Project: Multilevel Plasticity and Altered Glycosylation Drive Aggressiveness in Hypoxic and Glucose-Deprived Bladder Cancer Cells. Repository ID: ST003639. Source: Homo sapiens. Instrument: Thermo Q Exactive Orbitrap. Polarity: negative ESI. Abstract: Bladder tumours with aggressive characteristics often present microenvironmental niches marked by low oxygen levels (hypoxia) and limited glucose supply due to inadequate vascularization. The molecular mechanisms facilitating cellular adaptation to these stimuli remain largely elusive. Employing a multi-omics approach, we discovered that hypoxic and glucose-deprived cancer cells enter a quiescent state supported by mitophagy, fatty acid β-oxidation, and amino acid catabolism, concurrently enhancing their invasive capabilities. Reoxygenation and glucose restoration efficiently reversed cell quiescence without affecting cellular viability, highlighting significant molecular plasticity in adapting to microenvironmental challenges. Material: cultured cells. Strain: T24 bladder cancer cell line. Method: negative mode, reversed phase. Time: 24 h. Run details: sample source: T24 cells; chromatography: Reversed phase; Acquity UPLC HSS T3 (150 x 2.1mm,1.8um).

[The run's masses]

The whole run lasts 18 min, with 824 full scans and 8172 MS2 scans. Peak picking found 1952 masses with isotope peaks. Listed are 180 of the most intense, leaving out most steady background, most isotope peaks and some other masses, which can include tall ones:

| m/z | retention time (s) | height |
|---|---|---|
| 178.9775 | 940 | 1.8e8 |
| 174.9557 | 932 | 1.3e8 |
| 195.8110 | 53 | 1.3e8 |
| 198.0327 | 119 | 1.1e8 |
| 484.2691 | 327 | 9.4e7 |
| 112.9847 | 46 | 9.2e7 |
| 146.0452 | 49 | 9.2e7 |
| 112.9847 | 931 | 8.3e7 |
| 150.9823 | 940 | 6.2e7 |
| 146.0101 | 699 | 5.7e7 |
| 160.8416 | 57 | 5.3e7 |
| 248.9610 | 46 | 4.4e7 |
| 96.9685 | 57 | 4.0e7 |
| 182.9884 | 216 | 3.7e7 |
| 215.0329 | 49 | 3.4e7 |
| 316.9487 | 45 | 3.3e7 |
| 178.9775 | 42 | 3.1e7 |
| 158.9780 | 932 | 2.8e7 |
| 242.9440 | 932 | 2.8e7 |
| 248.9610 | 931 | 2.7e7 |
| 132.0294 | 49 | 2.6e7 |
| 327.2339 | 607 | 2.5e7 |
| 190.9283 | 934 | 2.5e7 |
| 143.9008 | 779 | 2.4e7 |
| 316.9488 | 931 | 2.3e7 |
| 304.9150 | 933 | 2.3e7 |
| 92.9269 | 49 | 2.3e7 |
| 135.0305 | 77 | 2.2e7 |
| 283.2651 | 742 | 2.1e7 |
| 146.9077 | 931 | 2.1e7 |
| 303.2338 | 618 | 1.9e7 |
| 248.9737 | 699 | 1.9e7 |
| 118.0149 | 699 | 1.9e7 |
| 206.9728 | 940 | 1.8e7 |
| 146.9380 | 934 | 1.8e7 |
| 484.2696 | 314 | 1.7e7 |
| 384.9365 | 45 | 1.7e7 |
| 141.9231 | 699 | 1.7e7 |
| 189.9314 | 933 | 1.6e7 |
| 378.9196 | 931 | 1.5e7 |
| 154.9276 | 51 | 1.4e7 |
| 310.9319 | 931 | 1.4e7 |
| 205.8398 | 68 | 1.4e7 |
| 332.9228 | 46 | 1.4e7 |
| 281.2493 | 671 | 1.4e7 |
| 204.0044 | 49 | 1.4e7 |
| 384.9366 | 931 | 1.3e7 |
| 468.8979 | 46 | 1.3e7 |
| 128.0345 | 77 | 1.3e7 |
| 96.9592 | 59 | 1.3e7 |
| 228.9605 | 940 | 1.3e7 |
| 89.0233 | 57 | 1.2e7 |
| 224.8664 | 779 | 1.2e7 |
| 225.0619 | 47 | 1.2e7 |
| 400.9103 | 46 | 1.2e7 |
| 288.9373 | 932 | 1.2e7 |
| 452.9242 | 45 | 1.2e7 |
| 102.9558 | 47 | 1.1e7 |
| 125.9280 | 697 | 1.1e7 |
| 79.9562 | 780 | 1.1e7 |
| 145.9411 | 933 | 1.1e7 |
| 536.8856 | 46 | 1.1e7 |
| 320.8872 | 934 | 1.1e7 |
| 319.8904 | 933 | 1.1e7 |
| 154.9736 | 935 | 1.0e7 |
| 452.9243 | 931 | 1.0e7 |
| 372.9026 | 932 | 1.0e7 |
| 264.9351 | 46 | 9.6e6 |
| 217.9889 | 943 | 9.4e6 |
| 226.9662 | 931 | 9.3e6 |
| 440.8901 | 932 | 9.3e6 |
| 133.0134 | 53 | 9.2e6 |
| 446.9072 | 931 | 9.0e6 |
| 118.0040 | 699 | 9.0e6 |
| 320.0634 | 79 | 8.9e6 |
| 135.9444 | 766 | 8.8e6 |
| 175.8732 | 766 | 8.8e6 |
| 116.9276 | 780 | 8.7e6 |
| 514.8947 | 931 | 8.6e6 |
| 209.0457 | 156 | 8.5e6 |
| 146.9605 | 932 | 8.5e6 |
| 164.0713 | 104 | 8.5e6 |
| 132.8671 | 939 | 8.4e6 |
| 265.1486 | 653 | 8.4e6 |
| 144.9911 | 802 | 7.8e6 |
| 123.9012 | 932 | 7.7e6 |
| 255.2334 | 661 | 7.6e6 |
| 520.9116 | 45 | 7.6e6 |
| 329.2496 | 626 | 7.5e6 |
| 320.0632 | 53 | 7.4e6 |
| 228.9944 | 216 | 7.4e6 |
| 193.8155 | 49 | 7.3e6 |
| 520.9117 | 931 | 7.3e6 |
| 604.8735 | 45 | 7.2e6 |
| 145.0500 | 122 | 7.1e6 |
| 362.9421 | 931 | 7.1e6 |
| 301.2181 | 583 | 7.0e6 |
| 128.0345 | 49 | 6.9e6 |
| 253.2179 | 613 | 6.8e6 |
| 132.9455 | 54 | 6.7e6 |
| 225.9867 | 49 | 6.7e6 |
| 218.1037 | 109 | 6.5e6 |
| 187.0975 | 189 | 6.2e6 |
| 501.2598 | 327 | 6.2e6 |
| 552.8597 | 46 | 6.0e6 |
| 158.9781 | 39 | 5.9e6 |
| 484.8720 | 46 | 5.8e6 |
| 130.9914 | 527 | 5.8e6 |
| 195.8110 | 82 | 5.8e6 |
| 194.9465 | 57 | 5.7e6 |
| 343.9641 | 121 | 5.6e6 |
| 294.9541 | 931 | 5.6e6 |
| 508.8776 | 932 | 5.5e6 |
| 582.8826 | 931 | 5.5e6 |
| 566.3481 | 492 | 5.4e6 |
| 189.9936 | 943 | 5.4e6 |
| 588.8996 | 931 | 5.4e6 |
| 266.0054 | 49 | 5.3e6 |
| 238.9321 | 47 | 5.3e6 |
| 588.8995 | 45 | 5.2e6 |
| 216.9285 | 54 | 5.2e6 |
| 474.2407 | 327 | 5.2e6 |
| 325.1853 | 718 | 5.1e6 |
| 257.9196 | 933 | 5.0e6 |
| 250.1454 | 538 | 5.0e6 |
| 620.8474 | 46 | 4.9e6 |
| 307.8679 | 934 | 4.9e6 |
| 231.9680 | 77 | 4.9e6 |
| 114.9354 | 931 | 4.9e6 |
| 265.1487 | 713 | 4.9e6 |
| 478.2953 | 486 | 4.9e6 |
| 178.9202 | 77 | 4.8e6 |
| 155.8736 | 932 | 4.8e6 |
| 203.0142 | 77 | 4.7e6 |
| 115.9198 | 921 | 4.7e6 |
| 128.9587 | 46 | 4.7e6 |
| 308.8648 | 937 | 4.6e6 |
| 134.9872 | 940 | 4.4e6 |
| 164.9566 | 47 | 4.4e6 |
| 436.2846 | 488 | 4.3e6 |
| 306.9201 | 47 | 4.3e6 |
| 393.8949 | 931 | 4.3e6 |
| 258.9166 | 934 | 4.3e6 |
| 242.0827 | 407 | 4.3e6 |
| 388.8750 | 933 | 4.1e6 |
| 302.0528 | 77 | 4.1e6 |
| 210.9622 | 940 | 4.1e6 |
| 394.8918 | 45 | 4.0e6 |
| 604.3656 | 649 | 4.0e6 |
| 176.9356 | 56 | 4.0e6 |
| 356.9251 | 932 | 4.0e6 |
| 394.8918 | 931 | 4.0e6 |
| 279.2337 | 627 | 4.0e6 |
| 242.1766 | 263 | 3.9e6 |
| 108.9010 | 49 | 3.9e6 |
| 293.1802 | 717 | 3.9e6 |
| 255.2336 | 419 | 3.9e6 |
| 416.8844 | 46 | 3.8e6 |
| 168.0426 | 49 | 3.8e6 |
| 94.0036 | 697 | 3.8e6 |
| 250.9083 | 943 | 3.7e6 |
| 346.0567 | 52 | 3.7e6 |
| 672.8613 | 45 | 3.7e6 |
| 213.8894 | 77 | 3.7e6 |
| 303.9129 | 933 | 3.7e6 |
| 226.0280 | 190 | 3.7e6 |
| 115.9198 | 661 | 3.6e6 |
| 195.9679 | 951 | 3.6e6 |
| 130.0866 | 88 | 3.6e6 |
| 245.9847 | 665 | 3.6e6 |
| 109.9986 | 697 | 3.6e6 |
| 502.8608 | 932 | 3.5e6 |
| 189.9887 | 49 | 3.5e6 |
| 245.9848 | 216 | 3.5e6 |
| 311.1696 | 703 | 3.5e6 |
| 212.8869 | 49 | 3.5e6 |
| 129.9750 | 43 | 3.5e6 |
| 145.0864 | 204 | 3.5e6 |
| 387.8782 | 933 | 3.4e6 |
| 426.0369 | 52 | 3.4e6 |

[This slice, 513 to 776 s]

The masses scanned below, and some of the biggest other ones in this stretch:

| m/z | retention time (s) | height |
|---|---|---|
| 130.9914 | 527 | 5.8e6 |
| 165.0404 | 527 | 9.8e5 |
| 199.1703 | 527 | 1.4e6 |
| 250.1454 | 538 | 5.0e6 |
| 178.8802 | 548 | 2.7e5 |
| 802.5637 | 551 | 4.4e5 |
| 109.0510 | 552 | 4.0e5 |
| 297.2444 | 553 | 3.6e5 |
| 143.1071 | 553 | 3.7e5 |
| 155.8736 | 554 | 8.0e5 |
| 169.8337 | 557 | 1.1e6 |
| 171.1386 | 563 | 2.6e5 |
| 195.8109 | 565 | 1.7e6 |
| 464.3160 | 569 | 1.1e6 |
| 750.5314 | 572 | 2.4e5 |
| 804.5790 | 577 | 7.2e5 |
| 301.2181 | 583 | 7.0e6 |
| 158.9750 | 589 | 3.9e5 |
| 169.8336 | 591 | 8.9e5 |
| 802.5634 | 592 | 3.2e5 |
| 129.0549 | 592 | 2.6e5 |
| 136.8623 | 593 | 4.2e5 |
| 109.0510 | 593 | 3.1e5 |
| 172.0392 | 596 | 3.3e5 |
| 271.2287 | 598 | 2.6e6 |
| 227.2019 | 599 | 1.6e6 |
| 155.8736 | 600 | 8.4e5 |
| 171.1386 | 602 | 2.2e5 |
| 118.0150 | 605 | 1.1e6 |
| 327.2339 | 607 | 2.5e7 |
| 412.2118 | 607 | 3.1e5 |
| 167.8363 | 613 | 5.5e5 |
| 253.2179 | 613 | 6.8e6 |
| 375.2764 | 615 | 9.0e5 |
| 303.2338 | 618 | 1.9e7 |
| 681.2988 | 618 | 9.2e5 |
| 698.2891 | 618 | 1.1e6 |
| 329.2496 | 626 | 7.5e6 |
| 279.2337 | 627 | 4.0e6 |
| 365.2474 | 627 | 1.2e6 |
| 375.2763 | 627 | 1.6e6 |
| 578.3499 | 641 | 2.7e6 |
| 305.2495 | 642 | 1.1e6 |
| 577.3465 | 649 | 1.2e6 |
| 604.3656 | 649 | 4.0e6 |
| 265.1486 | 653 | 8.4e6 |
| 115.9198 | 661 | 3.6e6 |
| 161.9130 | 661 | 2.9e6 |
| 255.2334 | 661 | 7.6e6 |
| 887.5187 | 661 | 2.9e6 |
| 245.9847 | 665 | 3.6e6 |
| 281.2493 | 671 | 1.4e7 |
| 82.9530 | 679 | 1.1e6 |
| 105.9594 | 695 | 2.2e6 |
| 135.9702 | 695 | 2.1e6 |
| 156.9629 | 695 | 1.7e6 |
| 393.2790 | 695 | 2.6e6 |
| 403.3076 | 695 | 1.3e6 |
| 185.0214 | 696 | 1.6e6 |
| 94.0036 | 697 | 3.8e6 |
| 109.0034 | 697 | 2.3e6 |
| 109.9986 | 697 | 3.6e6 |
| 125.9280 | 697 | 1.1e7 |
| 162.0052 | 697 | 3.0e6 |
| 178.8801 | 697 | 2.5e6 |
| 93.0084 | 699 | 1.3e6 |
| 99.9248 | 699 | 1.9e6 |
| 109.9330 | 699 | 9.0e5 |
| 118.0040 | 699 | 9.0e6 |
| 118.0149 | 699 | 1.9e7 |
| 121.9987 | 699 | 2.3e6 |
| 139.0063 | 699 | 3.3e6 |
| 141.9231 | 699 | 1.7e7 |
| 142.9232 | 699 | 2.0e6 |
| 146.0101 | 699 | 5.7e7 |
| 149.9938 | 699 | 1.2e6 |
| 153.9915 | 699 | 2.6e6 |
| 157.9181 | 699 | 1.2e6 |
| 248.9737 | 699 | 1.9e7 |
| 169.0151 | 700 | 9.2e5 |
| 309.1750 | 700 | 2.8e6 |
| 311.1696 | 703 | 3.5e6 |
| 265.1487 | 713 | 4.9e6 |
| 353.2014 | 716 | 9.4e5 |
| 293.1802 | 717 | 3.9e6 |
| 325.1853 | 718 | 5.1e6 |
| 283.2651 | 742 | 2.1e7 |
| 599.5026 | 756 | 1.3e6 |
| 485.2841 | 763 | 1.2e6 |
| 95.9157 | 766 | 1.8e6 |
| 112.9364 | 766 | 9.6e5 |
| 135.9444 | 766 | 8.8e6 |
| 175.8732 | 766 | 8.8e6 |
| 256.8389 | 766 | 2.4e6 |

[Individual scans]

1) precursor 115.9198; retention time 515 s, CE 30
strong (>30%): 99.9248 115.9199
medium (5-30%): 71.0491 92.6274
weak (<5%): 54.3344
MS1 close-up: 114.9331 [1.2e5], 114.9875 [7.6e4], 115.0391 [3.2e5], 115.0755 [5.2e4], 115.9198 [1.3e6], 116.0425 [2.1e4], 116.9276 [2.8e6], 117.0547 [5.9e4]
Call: Reads as inorganic or metal-containing ion. A better scan would help confirm this. (p = 0.78)

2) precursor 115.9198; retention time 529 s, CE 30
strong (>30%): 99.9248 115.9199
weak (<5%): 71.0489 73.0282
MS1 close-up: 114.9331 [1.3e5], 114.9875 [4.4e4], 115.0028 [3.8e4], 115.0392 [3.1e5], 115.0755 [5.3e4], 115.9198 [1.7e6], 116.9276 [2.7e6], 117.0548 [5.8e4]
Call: Reads as inorganic or metal-containing ion. A better scan would help confirm this. (p = 0.78)

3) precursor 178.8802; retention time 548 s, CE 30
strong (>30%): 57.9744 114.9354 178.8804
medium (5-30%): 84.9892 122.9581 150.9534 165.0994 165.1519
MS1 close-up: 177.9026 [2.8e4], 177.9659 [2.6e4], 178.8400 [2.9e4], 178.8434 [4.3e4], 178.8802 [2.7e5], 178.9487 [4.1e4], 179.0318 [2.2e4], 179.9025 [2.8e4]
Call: Reads as inorganic or metal-containing ion. (p = 0.80)

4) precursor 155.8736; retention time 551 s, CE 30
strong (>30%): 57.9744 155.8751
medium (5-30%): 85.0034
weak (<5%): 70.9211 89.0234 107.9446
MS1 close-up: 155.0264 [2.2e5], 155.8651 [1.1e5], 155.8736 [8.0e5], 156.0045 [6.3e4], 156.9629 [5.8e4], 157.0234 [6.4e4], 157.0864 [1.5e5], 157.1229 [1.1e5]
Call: Reads as inorganic or metal-containing ion. (p = 0.80)

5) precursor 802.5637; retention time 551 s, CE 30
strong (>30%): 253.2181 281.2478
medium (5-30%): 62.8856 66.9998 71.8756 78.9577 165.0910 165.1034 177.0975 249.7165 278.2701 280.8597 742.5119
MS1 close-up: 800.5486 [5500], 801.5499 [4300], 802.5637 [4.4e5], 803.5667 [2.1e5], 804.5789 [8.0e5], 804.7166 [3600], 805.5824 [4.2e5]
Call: Composition C43H81NO10P-; not identified further. A better scan would help confirm this.

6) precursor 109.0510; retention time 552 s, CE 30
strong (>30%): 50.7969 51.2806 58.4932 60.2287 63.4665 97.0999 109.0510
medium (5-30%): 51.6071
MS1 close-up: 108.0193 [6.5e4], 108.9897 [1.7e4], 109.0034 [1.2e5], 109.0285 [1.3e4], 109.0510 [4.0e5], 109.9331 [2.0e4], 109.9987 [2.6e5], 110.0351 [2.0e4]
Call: Best ion formula, uncertain: C3H9O4-. A better scan would help confirm this. Some main peaks are unassigned, so the spectrum may be mixed.

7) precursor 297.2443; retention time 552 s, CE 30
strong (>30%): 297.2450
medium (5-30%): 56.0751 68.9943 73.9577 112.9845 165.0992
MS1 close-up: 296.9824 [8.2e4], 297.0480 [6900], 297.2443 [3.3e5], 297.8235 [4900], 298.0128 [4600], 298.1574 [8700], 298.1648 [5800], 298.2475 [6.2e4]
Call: Best ion formula, uncertain: C18H33O3-.

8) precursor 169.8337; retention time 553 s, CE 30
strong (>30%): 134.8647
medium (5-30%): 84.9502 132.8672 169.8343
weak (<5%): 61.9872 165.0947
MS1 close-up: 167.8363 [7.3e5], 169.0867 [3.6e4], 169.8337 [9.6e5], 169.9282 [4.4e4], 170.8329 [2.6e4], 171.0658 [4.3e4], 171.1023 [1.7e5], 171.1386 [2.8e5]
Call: Reads as inorganic or metal-containing ion. (p = 0.80)

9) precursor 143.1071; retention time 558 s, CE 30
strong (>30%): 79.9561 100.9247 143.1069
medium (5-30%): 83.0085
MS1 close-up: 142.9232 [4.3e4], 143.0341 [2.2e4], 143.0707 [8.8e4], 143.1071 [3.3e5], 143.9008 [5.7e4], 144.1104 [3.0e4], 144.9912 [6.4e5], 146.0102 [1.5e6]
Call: Reads as inorganic or metal-containing ion. A better scan would help confirm this. (p = 0.78)

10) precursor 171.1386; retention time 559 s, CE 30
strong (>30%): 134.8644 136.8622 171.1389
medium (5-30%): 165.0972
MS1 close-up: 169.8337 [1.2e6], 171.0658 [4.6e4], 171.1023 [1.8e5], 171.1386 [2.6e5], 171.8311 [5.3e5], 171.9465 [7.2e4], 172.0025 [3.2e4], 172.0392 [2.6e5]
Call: Best ion formula, uncertain: C10H19O2-. A better scan would help confirm this. Some main peaks are unassigned, so the spectrum may be mixed. The spectrum may be mixed.

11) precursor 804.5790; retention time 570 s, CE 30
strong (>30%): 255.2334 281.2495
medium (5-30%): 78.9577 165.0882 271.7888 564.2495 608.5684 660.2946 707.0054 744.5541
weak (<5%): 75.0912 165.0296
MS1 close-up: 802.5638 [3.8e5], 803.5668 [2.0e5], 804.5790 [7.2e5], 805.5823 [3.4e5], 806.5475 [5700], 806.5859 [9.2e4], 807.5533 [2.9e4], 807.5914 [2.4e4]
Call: [M+HCOO]- of PC 16:0_18:1, C42H82NO8P (rule-based lipid annotation).
Annotated peaks: m/z 744.5541 C41H79NO8P- (C2H4O2 lost); m/z 281.2495 C18H33O2-; m/z 255.2334 C16H31O2-

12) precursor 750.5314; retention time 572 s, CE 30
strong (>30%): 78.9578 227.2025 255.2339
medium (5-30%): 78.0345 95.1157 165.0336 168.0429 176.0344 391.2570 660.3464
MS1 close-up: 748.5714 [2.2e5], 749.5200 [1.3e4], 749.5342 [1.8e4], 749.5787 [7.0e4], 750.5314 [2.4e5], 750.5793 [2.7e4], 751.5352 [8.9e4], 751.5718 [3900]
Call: Ion C39H77NO10P-, likely [M+HCOO]- of C38H76NO8P; structure open. (p = 0.91). Class: Glycerophospholipids.
Annotated peaks: m/z 255.2339 C16H31O2-; m/z 227.2025 C14H27O2-; m/z 176.0344 C2H11NO6P-; m/z 168.0429 C4H11NO4P-; m/z 165.0336 C5H10O4P-; m/z 78.0345 C5H4N-

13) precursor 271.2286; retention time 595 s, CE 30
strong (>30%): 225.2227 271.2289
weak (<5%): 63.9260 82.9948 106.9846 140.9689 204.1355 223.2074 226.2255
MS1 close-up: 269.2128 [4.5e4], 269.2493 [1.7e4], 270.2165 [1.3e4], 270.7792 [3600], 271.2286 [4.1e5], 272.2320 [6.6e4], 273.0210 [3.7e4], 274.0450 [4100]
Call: Composition C16H31O3-; not identified further. (p = 1.00). Class: Fatty Acyls.
Annotated peaks: m/z 271.2289 precursor; m/z 225.2227 C15H29O- (CH2O2 lost)

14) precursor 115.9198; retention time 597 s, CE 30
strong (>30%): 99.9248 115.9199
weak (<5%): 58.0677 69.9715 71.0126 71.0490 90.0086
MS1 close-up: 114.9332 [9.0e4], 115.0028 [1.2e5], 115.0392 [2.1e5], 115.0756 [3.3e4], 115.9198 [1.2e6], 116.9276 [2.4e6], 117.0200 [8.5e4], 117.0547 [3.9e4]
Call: Reads as inorganic or metal-containing ion. (p = 0.80)

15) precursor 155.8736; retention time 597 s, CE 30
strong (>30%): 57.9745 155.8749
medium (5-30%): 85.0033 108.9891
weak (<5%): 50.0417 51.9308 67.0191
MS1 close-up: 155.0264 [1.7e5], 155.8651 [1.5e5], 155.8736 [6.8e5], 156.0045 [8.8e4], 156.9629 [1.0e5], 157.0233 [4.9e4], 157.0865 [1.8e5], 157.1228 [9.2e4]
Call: Reads as inorganic or metal-containing ion. A better scan would help confirm this. (p = 0.78)

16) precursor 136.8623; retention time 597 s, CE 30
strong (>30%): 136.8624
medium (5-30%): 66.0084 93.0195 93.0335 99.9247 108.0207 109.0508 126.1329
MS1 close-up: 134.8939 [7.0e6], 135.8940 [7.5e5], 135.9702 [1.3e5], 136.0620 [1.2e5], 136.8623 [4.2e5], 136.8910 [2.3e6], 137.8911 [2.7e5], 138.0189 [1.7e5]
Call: Unassigned. The spectrum may be mixed.

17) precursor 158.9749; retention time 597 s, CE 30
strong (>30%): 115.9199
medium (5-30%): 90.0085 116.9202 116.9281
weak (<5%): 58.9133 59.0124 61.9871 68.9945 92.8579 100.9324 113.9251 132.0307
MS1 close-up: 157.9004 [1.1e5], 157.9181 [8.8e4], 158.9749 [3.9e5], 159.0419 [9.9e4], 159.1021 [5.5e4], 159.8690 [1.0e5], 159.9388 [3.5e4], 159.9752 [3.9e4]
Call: Reads as inorganic or metal-containing ion. (p = 0.80)

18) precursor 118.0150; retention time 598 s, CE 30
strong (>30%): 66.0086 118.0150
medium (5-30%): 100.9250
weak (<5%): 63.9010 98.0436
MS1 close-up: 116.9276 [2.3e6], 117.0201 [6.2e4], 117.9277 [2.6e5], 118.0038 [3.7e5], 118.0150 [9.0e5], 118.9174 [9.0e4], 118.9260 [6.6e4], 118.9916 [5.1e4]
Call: Composition C3H4NO4-; not identified further. A better scan would help confirm this.

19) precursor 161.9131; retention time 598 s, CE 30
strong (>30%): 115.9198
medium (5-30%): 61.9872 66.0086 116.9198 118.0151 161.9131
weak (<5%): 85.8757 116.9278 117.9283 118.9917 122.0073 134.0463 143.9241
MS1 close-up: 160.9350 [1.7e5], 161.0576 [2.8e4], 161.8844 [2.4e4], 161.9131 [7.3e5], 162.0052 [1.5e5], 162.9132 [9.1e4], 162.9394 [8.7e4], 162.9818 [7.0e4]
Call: Reads as inorganic or metal-containing ion. (p = 0.80)

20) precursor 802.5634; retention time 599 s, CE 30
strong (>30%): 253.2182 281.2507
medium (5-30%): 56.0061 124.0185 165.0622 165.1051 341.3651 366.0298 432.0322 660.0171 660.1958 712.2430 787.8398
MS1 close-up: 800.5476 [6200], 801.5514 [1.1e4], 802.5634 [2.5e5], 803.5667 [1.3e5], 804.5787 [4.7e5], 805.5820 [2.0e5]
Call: Best ion formula, uncertain: C43H81NO10P-. A better scan would help confirm this.

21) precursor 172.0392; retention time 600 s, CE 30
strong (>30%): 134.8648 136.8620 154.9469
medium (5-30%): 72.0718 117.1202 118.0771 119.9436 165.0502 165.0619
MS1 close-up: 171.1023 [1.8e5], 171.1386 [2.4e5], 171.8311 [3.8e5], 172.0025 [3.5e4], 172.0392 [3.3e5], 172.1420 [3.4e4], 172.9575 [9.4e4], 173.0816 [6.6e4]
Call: Reads as inorganic or metal-containing ion. (p = 0.80) The spectrum may be mixed.

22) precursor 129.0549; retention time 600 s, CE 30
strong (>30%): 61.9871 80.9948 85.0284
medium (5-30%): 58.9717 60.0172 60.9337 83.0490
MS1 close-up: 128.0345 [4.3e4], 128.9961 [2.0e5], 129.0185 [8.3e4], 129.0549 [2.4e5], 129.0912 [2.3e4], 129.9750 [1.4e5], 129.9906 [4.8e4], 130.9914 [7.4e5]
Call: Best ion formula, uncertain: C6H9O3-. Some main peaks are unassigned, so the spectrum may be mixed. The spectrum may be mixed.

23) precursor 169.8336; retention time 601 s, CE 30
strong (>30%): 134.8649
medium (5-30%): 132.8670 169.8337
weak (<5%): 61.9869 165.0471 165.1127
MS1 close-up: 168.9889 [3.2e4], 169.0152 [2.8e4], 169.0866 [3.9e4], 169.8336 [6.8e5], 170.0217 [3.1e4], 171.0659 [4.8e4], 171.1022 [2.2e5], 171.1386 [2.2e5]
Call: Reads as inorganic or metal-containing ion. (p = 0.65)

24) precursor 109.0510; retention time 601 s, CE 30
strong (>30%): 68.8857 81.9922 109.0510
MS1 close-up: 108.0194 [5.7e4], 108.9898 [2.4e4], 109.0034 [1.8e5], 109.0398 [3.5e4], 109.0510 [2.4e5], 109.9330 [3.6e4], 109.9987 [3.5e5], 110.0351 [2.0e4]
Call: Best ion formula, uncertain: C3H9O4-. A better scan would help confirm this. The spectrum may be mixed.

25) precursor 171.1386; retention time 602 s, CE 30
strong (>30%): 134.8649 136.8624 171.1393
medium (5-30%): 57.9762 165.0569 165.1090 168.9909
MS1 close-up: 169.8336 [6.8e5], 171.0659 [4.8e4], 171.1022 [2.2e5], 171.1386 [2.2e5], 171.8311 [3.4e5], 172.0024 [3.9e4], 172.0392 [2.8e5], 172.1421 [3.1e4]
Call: Best ion formula, uncertain: C10H19O2-. A better scan would help confirm this. Some main peaks are unassigned, so the spectrum may be mixed. The spectrum may be mixed.

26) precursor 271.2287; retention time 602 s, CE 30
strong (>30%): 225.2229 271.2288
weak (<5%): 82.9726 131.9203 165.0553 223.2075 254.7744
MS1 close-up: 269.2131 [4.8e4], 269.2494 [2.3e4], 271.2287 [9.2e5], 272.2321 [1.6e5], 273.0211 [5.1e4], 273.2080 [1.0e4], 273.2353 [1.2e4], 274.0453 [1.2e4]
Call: Composition C16H31O3-; not identified further. (p = 0.91). Class: Fatty Acyls.
Annotated peaks: m/z 271.2288 precursor; m/z 225.2229 C15H29O- (CH2O2 lost)

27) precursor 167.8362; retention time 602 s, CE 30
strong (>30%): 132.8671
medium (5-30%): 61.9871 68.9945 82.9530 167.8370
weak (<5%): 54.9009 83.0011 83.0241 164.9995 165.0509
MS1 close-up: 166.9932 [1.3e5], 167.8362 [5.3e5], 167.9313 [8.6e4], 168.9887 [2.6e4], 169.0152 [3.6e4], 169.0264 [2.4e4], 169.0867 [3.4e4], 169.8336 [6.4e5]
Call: Reads as inorganic or metal-containing ion. (p = 0.80)

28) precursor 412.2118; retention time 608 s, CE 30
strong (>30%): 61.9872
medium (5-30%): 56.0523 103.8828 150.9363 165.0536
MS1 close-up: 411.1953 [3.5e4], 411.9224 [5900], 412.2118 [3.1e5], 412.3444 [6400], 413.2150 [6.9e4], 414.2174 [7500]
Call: Best ion formula, uncertain: C24H30NO5-.

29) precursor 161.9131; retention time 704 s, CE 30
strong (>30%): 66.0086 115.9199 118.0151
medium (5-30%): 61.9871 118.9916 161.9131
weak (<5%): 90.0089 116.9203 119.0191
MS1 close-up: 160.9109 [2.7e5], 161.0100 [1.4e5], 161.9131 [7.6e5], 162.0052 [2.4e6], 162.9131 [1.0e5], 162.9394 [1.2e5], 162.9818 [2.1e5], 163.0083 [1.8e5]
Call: Reads as inorganic or metal-containing ion. (p = 0.80) The spectrum may be mixed.

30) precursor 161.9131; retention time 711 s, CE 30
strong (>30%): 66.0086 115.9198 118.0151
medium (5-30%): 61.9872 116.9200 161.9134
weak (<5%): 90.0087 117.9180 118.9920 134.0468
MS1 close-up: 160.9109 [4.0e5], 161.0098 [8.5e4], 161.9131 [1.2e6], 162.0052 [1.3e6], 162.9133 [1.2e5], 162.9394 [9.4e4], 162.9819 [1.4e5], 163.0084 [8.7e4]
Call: Reads as inorganic or metal-containing ion. (p = 0.80) The spectrum may be mixed.

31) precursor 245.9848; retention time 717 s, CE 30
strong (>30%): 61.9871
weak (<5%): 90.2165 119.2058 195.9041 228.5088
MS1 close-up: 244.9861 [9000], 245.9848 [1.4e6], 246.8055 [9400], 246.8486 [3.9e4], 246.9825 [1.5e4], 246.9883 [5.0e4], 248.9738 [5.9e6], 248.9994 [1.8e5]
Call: Reads as inorganic or metal-containing ion. A better scan would help confirm this. (p = 0.78)

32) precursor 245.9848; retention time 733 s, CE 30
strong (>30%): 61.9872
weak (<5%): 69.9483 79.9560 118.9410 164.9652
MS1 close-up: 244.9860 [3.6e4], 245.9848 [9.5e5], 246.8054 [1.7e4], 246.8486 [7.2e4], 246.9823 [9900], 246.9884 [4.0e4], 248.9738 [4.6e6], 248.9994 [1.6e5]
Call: Reads as inorganic or metal-containing ion. A better scan would help confirm this. (p = 0.78)

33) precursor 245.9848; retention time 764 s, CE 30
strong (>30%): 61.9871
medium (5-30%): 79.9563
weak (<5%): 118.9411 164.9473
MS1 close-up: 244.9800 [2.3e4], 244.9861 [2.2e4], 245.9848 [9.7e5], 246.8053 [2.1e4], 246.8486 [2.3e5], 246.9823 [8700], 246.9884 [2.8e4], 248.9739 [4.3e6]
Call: Reads as inorganic or metal-containing ion. (p = 0.80)

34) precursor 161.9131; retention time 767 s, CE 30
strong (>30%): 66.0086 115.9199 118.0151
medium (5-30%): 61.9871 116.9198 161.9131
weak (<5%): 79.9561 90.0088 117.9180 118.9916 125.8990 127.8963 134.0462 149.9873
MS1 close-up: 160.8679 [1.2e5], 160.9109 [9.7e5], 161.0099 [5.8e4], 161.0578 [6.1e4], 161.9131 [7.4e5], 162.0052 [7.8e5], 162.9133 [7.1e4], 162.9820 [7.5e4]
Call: Reads as inorganic or metal-containing ion. (p = 0.80) The spectrum may be mixed.

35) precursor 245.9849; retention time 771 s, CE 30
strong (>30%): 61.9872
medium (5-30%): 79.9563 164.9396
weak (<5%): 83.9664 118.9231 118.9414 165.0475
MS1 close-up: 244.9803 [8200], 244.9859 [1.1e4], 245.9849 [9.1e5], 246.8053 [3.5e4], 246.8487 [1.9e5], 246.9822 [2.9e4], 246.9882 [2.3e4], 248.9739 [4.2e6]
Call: Reads as inorganic or metal-containing ion. (p = 0.80)

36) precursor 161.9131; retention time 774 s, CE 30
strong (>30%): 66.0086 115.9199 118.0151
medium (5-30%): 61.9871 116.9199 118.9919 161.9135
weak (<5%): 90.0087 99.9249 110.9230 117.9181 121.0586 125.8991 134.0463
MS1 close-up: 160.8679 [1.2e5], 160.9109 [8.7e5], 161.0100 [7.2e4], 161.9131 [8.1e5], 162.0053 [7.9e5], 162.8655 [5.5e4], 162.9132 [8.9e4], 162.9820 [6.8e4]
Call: Reads as inorganic or metal-containing ion. (p = 0.80) The spectrum may be mixed.

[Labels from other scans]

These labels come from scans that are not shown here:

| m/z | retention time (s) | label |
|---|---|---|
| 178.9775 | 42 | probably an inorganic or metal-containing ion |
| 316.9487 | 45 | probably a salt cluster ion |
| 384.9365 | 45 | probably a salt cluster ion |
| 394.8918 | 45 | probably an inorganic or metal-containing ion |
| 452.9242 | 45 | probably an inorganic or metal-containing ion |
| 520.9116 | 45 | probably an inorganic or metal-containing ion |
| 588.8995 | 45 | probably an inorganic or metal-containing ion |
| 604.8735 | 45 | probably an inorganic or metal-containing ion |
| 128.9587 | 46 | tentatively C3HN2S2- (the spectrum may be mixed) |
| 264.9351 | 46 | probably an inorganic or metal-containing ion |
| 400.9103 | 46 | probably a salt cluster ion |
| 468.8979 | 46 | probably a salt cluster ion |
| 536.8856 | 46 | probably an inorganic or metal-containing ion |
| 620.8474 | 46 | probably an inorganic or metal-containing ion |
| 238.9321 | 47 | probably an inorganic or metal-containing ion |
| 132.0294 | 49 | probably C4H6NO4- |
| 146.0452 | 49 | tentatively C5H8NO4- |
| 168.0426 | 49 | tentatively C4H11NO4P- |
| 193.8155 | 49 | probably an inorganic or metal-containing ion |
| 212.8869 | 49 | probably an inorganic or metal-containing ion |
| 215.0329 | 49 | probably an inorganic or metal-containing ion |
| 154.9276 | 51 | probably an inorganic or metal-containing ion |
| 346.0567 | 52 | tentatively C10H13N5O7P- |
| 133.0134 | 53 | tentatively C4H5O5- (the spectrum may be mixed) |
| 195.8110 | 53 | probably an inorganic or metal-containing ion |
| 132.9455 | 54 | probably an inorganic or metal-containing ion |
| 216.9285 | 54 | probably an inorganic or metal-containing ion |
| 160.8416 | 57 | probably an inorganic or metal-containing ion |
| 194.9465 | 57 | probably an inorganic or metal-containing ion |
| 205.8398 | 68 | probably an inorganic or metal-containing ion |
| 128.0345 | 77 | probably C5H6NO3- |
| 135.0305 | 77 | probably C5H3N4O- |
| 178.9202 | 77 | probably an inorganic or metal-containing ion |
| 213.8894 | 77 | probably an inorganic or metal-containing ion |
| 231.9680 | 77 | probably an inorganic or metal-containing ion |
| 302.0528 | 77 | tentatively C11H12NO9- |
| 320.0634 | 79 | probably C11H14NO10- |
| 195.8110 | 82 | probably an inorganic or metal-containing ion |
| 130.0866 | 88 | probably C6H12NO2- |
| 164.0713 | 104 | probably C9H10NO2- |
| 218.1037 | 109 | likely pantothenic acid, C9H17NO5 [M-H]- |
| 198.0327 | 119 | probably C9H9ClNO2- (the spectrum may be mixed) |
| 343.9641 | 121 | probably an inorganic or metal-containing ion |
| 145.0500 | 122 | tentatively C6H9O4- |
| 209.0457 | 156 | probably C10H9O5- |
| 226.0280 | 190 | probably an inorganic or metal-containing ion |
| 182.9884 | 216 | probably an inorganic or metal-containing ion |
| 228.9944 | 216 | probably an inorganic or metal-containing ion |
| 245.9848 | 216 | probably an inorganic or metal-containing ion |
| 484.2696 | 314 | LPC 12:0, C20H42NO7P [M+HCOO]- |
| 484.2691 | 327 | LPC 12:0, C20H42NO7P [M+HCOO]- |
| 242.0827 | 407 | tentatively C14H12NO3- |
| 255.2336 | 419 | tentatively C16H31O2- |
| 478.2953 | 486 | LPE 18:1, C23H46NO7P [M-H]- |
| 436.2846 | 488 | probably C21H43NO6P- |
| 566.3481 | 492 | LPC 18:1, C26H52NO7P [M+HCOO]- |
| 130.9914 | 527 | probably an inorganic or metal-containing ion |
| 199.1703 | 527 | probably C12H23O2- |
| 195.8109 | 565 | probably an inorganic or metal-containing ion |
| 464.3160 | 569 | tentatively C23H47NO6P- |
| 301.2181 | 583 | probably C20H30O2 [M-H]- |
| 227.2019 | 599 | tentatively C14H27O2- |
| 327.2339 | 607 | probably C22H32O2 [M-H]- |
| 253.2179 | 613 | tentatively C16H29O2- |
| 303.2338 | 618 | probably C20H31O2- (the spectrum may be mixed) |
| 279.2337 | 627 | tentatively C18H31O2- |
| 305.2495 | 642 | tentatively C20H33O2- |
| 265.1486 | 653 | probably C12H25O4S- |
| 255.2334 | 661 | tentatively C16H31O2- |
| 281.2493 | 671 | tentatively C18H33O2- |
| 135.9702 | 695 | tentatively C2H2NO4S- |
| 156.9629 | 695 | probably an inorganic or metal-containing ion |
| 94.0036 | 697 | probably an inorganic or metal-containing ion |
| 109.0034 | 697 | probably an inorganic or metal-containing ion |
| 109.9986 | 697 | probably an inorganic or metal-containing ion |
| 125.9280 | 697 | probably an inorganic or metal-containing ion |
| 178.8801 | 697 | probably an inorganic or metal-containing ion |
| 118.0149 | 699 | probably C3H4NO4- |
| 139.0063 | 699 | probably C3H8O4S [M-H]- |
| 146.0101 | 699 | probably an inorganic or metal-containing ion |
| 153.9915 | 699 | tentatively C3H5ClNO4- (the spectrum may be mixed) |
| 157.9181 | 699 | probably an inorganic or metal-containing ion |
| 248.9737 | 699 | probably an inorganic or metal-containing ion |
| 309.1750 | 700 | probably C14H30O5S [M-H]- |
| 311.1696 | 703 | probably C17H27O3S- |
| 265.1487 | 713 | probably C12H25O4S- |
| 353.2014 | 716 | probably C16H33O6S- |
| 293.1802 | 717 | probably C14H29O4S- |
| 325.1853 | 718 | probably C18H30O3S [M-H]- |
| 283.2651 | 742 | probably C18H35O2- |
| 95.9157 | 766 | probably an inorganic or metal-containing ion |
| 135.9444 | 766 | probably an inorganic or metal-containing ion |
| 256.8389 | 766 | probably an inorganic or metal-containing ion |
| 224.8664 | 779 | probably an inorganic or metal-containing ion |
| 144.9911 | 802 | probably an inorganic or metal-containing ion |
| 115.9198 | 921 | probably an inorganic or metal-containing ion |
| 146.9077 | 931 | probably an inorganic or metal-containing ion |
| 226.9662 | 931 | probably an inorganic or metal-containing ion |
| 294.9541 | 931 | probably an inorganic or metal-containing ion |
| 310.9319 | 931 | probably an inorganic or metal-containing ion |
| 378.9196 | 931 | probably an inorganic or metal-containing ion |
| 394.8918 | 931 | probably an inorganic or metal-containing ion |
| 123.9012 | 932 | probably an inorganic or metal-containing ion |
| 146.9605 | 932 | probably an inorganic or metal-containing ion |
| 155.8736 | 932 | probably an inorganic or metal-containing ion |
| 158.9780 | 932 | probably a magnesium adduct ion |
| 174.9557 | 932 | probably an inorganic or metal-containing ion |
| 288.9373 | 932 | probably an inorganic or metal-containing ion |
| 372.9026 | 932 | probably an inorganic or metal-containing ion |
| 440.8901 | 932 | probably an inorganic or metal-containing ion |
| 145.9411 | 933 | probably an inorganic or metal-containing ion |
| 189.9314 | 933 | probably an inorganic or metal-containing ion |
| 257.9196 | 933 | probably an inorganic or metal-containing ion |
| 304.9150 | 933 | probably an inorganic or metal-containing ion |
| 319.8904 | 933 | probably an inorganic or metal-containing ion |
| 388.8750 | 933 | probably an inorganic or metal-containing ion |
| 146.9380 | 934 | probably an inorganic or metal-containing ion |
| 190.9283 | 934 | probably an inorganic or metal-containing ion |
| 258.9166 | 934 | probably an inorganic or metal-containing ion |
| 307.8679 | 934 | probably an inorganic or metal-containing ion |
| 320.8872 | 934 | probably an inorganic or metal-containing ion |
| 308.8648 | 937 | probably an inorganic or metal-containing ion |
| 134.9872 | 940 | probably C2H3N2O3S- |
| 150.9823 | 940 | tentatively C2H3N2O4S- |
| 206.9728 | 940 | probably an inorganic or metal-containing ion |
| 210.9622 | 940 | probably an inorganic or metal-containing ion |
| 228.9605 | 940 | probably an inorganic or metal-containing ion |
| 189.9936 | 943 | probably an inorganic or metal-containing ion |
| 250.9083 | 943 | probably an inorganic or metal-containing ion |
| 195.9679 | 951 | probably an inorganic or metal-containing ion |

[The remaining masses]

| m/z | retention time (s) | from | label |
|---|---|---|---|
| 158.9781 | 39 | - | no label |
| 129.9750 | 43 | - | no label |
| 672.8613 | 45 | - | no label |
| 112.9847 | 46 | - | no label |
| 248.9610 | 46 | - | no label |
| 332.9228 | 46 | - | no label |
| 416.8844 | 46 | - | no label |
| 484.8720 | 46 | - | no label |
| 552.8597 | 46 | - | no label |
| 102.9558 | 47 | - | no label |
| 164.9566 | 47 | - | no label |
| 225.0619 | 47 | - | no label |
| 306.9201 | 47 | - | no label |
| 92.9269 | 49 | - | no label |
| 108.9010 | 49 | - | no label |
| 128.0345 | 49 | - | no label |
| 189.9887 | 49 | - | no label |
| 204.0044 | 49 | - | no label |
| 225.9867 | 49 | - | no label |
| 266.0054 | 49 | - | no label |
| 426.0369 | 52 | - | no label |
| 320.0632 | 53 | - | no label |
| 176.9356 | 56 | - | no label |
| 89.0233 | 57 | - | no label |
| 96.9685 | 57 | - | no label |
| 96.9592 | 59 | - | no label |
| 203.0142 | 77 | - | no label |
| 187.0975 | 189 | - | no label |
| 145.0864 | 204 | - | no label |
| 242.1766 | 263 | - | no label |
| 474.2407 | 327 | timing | probably [M+Cl]- of the molecule that gives 484.2691 (LPC 12:0) |
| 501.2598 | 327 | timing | probably [M+NO3]- of the molecule that gives 484.2691 (LPC 12:0) |
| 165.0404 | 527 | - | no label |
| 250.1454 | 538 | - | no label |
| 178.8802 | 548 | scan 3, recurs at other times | probably an inorganic or metal-containing ion (perhaps background, or a peak's tail) |
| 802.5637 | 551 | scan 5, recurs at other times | probably C43H81NO10P- (perhaps background, or a peak's tail) |
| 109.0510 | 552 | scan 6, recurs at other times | tentatively C3H9O4- (the spectrum may be mixed) (perhaps background, or a peak's tail) |
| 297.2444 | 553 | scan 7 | tentatively C18H33O3- |
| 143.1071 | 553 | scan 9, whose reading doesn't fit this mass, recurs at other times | no label (perhaps background, or a peak's tail) |
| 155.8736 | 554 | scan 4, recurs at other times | probably an inorganic or metal-containing ion (perhaps background, or a peak's tail) |
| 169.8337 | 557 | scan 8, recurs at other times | probably an inorganic or metal-containing ion (perhaps background, or a peak's tail) |
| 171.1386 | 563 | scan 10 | tentatively C10H19O2- (the spectrum may be mixed) |
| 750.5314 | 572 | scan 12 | probably C38H76NO8P [M+HCOO]- |
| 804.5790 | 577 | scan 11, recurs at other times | PC 16:0_18:1, C42H82NO8P [M+HCOO]- (perhaps background, or a peak's tail) |
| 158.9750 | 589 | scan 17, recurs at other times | probably an inorganic or metal-containing ion (perhaps background, or a peak's tail) |
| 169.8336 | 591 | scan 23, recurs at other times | probably an inorganic or metal-containing ion (perhaps background, or a peak's tail) |
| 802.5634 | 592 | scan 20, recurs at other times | tentatively C43H81NO10P- (perhaps background, or a peak's tail) |
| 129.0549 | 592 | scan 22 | tentatively C6H9O3- (the spectrum may be mixed) |
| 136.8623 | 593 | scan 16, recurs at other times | no label (perhaps background, or a peak's tail) |
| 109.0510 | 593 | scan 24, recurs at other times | tentatively C3H9O4- (the spectrum may be mixed) (perhaps background, or a peak's tail) |
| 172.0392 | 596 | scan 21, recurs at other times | probably an inorganic or metal-containing ion (perhaps background, or a peak's tail) |
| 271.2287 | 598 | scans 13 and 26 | C16H31O3- |
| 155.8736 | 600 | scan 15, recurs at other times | probably an inorganic or metal-containing ion (perhaps background, or a peak's tail) |
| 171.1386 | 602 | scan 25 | tentatively C10H19O2- (the spectrum may be mixed) |
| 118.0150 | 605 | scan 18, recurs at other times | probably C3H4NO4- (perhaps background, or a peak's tail) |
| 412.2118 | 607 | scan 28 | tentatively C24H30NO5- |
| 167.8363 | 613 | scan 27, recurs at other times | probably an inorganic or metal-containing ion (perhaps background, or a peak's tail) |
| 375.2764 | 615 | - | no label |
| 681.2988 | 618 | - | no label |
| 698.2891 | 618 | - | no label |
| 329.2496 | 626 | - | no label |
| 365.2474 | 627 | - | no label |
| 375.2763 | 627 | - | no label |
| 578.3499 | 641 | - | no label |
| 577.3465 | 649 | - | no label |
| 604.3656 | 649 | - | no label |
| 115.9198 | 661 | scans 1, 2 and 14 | probably an inorganic or metal-containing ion |
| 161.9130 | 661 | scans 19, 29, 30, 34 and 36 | probably an inorganic or metal-containing ion |
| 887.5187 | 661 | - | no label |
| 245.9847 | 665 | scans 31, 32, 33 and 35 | probably an inorganic or metal-containing ion |
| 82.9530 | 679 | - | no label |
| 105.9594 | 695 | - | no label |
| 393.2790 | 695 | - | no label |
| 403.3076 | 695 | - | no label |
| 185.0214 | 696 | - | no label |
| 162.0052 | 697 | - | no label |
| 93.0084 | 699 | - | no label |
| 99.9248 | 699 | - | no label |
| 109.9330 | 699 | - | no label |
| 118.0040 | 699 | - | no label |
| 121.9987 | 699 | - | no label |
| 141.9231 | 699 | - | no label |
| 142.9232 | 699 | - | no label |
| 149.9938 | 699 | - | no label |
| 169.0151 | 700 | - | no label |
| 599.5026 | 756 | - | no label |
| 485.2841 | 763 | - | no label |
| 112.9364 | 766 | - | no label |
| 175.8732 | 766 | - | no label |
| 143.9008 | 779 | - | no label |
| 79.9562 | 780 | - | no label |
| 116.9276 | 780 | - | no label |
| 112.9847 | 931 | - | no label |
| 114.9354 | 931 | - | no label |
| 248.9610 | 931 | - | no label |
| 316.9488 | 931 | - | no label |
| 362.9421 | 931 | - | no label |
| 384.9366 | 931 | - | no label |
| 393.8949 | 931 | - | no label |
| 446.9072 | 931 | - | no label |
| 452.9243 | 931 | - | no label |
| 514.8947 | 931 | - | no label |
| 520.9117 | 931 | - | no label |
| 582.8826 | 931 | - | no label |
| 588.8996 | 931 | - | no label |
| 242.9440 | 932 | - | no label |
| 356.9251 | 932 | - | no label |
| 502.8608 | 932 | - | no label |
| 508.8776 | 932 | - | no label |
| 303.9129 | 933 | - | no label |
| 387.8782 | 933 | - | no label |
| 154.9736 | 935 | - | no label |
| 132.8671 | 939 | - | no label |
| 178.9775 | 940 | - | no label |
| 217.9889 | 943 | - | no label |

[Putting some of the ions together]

- At 327 s, 3 masses probably come from one molecule, LPC 12:0 (C20H42NO7P): 484.2691 [M+HCOO]-, 474.2407 [M+Cl]- and 501.2598 [M+NO3]-.